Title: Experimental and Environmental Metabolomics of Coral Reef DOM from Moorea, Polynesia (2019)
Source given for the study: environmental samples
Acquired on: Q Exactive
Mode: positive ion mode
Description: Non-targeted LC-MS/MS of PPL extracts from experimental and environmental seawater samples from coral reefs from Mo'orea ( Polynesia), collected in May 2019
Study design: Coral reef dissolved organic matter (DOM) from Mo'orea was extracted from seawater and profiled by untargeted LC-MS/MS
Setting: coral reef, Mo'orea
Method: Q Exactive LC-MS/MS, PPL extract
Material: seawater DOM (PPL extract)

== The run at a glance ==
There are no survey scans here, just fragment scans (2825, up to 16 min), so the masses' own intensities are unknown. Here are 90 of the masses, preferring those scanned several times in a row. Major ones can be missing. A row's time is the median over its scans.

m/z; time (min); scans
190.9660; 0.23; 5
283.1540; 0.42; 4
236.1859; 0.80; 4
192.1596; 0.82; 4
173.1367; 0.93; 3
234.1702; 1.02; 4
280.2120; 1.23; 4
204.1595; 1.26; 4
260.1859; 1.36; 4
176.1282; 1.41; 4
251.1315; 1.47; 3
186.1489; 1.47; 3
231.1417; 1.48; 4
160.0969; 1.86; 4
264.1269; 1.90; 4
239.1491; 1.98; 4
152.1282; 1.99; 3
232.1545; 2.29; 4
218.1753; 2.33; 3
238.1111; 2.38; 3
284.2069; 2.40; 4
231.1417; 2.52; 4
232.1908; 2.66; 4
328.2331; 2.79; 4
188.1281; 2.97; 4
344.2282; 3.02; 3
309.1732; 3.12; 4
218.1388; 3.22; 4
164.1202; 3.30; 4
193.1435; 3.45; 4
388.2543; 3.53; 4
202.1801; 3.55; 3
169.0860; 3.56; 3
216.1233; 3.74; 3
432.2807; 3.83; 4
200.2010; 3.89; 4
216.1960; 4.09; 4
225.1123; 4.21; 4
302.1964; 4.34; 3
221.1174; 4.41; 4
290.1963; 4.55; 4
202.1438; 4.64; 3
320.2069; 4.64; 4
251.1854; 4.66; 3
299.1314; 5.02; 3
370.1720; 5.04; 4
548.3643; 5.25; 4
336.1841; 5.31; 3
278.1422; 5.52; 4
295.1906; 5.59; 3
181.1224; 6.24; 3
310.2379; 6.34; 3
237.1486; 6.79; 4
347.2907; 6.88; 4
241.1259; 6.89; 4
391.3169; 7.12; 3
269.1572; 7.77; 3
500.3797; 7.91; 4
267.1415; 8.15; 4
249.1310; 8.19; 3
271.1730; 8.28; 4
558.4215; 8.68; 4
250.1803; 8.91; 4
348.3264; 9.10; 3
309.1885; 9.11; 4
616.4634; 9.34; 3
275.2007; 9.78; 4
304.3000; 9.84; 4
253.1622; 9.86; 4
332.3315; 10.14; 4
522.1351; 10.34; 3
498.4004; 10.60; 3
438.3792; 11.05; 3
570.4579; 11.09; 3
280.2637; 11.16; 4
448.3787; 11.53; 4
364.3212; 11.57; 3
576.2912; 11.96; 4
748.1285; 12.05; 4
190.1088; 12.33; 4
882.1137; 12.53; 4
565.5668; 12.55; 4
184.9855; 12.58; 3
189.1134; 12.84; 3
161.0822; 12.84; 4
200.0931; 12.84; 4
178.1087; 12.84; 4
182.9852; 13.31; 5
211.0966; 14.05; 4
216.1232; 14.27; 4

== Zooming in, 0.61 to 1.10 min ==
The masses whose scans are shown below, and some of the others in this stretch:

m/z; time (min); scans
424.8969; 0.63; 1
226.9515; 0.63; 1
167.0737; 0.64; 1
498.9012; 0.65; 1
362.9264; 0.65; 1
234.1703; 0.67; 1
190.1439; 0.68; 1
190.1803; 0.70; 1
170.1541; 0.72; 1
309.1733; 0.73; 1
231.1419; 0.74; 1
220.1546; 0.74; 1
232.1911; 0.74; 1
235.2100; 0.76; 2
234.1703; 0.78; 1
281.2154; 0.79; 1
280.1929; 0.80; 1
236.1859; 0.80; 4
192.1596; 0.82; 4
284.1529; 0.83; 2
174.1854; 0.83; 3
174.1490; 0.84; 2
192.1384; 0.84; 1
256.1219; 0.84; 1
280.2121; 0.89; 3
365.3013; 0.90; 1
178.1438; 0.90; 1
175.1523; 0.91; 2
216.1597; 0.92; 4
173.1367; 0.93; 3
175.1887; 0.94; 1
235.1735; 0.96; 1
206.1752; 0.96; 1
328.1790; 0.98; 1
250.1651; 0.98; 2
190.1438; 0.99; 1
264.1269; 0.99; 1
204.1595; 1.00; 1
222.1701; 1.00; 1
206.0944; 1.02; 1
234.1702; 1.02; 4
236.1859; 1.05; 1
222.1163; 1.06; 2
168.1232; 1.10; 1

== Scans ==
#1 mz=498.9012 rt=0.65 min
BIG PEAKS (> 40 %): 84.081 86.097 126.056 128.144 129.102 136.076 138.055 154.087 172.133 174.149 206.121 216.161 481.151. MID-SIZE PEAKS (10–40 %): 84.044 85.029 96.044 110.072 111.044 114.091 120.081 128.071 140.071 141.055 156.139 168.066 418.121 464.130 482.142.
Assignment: Reads as salt cluster ion. This scan alone may not settle the call. Confidence 0.78.

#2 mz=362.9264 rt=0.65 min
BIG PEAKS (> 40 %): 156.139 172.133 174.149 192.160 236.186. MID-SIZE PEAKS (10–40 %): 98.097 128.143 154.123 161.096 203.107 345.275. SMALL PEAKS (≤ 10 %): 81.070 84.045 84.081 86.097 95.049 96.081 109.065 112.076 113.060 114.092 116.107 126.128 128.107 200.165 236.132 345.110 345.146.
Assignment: Reads as salt cluster ion. This scan alone may not settle the call. Confidence 0.78.

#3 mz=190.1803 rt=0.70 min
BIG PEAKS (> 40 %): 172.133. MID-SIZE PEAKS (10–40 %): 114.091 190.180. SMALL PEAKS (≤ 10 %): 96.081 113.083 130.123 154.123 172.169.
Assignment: Best ion formula, uncertain: C10H24NO2+. Some main peaks are unassigned, so the spectrum may be mixed.

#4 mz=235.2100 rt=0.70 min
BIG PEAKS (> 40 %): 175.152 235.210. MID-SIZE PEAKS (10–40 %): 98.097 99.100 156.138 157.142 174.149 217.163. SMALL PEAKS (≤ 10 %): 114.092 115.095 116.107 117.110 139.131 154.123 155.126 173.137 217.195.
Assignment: The ion is C12H28NO3+. The selected precursor is its M+1 isotope peak.

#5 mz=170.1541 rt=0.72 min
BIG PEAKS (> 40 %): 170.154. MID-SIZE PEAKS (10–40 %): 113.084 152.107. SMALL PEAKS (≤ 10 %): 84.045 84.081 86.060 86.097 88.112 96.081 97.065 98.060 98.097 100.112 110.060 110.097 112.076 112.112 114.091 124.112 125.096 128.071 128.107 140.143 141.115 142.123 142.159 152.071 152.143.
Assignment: Ion C10H20NO+, likely [M+H]+ of C10H19NO; structure open. Confidence 0.94.
Peak assignments:
  170.154: C10H20NO+ precursor
  152.143: C10H18N+
  142.159: C9H20N+
  142.123: C8H16NO+
  140.143: C9H18N+
  128.107: C7H14NO+
  125.096: C8H13O+
  124.112: C8H14N+
  114.091: C6H12NO+
  112.112: C7H14N+
  112.076: C6H10NO+
  110.097: C7H12N+
  100.112: C6H14N+
  98.097: C6H12N+
  98.060: C5H8NO+
  97.065: C6H9O+
  96.081: C6H10N+
  88.112: C5H14N+
  86.097: C5H12N+
  86.060: C4H8NO+
  84.081: C5H10N+
  84.045: C4H6NO+

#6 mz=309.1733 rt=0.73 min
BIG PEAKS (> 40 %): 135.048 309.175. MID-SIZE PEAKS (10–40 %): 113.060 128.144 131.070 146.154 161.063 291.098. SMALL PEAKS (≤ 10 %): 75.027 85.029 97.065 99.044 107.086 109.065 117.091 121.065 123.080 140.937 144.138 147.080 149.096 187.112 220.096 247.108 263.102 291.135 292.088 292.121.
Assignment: Low-mass fragments fit 144.138 C8H18NO+, 131.070 C6H11O3+, 128.144 C8H18N+, 117.091 C6H13O2+, 107.086 C8H11+. No confident formula. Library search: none.

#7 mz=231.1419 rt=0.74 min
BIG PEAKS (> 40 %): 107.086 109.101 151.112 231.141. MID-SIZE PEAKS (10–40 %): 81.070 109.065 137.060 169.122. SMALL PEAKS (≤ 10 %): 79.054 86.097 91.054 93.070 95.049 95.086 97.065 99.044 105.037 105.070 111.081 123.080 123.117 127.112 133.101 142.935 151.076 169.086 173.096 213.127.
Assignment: The ion is C12H23O2S+. This scan alone may not settle the call. Confidence 0.94.
Peak assignments:
  231.141: C12H23O2S+ precursor
  169.122: C10H17O2+
  151.112: C10H15O+
  133.101: C10H13+
  127.112: C8H15O+
  123.117: C9H15+
  111.081: C7H11O+
  109.101: C8H13+
  109.065: C7H9O+
  107.086: C8H11+
  99.044: C5H7O2+
  95.086: C7H11+
  95.049: C6H7O+
  93.070: C7H9+
  81.070: C6H9+
  79.054: C6H7+

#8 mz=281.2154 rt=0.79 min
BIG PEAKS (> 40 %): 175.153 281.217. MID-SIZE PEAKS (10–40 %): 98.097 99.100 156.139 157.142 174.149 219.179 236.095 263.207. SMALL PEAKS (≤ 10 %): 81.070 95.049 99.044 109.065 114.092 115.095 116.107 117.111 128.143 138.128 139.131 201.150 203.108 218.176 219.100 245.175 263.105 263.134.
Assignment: The ion is C13H30NO5+. The selected precursor is its M+1 isotope peak.

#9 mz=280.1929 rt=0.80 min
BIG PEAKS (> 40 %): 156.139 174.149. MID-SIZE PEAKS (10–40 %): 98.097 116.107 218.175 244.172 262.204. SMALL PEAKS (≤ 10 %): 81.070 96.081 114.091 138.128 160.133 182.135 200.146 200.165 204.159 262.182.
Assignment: Precursor loses 2 H2O to 244.172. Low-mass fragments fit 174.149 C9H20NO2+, 156.139 C9H18NO+, 116.107 C6H14NO+. No confident formula. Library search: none.

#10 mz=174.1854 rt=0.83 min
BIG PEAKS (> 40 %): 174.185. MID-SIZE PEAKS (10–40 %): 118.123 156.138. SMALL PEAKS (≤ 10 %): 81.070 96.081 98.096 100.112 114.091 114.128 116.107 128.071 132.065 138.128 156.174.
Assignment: Ion C10H24NO+, likely [M+H]+ of C10H23NO; structure open.

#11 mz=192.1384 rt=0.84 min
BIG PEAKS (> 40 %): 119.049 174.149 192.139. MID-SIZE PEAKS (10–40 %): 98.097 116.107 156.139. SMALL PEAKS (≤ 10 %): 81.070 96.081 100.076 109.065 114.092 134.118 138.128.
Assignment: The ion is C12H18NO+.

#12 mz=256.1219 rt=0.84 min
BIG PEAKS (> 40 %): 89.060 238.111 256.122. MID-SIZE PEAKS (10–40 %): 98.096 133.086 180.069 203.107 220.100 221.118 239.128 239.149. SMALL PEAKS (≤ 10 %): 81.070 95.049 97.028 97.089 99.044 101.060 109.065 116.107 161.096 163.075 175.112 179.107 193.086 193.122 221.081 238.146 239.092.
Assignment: Ion C9H22NO5S+, likely [M+H]+ of C9H21NO5S; structure open. Confidence 0.81.
Ranked candidates for C9H21NO5S [M+H]+:
  3-[bis(2-hydroxypropyl)amino]propane-1-sulfonic acid, CC(O)CN(CCCS(=O)(=O)O)CC(C)O, p=10%
  something else, p=90%
Peak assignments:
  256.122: C9H22NO5S+ precursor
  238.111: C9H20NO4S+
  220.100: C9H18NO3S+
  180.069: C6H14NO3S+
  133.086: C6H13O3+
  116.107: C6H14NO+
  109.065: C7H9O+
  101.060: C5H9O2+
  99.044: C5H7O2+
  98.096: C6H12N+
  97.028: C5H5O2+
  95.049: C6H7O+
  89.060: C4H9O2+
  81.070: C6H9+

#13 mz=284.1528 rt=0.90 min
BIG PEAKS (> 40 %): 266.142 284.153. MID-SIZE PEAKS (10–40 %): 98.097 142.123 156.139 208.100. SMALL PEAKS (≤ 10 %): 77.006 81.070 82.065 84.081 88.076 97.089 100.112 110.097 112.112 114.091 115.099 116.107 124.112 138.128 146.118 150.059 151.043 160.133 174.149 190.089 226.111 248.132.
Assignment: Best ion formula, uncertain: C11H26NO5S+. Confidence 0.88.
Peak assignments:
  284.153: C11H26NO5S+ precursor
  266.142: C11H24NO4S+
  248.132: C11H22NO3S+
  208.100: C8H18NO3S+
  174.149: C9H20NO2+
  160.133: C8H18NO2+
  156.139: C9H18NO+
  142.123: C8H16NO+
  138.128: C9H16N+
  124.112: C8H14N+
  116.107: C6H14NO+
  112.112: C7H14N+
  100.112: C6H14N+
  98.097: C6H12N+
  88.076: C4H10NO+
  84.081: C5H10N+
  77.006: C2H5OS+

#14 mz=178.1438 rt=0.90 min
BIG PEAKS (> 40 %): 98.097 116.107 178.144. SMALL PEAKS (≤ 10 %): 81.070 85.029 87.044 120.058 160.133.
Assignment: The ion is C8H20NO3+. Confidence 1.00.
Peak assignments:
  178.144: C8H20NO3+ precursor
  160.133: C8H18NO2+
  116.107: C6H14NO+
  98.097: C6H12N+
  85.029: C4H5O2+

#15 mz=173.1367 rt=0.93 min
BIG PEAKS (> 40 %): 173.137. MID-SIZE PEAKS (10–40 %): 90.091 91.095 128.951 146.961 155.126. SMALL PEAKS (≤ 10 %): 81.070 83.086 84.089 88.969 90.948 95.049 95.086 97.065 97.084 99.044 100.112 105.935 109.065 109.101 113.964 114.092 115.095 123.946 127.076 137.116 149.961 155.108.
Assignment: The ion is C9H18NO2+. The selected precursor is its M+1 isotope peak.

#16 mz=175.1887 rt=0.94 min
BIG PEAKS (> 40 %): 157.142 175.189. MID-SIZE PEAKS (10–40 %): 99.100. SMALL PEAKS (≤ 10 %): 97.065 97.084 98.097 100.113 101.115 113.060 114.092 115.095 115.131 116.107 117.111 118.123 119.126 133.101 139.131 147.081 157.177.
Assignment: The ion is C10H24NO+. The selected precursor is its M+1 isotope peak.

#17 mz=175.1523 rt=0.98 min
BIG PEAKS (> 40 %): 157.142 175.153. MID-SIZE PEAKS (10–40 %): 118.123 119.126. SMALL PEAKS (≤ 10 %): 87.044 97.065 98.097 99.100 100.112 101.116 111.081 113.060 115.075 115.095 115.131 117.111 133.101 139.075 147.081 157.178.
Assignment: The ion is C9H20NO2+. The selected precursor is its M+1 isotope peak.

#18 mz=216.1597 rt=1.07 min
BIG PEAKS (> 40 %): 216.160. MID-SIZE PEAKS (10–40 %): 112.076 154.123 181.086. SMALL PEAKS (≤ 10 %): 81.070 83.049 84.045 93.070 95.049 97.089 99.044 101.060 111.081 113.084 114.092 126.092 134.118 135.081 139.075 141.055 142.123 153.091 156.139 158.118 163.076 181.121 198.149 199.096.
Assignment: The ion is C11H22NO3+. Confidence 1.00.
Peak assignments:
  216.160: C11H22NO3+ precursor
  198.149: C11H20NO2+
  158.118: C8H16NO2+
  156.139: C9H18NO+
  154.123: C9H16NO+
  153.091: C9H13O2+
  142.123: C8H16NO+
  139.075: C8H11O2+
  135.081: C9H11O+
  134.118: C6H16NO2+
  126.092: C7H12NO+
  114.092: C6H12NO+
  112.076: C6H10NO+
  111.081: C7H11O+
  101.060: C5H9O2+
  99.044: C5H7O2+
  95.049: C6H7O+
  93.070: C7H9+
  84.045: C4H6NO+
  83.049: C5H7O+
  81.070: C6H9+

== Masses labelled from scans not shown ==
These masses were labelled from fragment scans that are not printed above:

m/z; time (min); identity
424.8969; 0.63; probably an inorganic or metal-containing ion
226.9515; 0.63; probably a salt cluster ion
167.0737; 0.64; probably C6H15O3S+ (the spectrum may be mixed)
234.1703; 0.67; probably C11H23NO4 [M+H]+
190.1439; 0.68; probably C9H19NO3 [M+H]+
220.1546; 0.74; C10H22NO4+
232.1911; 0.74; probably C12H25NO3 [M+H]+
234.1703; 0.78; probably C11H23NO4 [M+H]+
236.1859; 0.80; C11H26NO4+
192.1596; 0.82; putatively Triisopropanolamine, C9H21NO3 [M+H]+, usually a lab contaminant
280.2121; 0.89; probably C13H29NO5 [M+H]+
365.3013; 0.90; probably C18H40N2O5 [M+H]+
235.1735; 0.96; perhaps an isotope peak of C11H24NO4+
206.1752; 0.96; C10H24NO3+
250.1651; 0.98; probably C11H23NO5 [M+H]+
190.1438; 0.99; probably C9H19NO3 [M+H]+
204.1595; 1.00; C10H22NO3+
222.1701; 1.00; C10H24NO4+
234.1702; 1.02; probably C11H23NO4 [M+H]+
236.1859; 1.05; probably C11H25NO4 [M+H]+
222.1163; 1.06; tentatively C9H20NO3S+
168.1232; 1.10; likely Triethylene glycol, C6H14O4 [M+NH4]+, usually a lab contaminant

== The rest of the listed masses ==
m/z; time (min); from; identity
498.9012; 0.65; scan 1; probably a salt cluster ion
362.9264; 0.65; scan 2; probably a salt cluster ion
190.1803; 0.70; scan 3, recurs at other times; tentatively C10H24NO2+ (the spectrum may be mixed) (perhaps background, or a peak's tail)
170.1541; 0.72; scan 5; probably C10H19NO [M+H]+
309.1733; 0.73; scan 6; no label
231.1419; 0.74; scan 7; probably C12H23O2S+
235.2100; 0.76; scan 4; perhaps an isotope peak of C12H28NO3+
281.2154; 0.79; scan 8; perhaps an isotope peak of C13H30NO5+
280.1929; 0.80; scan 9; no label
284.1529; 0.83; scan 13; tentatively C11H26NO5S+
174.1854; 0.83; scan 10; probably C10H23NO [M+H]+
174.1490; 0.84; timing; probably [M+H-H2O]+ of the molecule that gives 192.1596 (putatively Triisopropanolamine), usually a lab contaminant
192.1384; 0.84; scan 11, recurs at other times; probably C12H18NO+ (perhaps background, or a peak's tail)
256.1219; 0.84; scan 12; probably C9H21NO5S [M+H]+
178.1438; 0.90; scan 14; C8H20NO3+
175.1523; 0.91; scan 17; perhaps an isotope peak of C9H20NO2+
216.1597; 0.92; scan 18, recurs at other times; C11H22NO3+ (perhaps background, or a peak's tail)
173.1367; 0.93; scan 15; perhaps an isotope peak of C9H18NO2+
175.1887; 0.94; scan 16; perhaps an isotope peak of C10H24NO+
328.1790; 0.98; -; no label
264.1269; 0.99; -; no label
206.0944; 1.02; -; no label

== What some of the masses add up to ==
- At 0.82 min, 2 masses probably come from one molecule, putatively Triisopropanolamine (C9H21NO3), usually a lab contaminant: 192.1596 [M+H]+ and 174.1490 [M+H-H2O]+.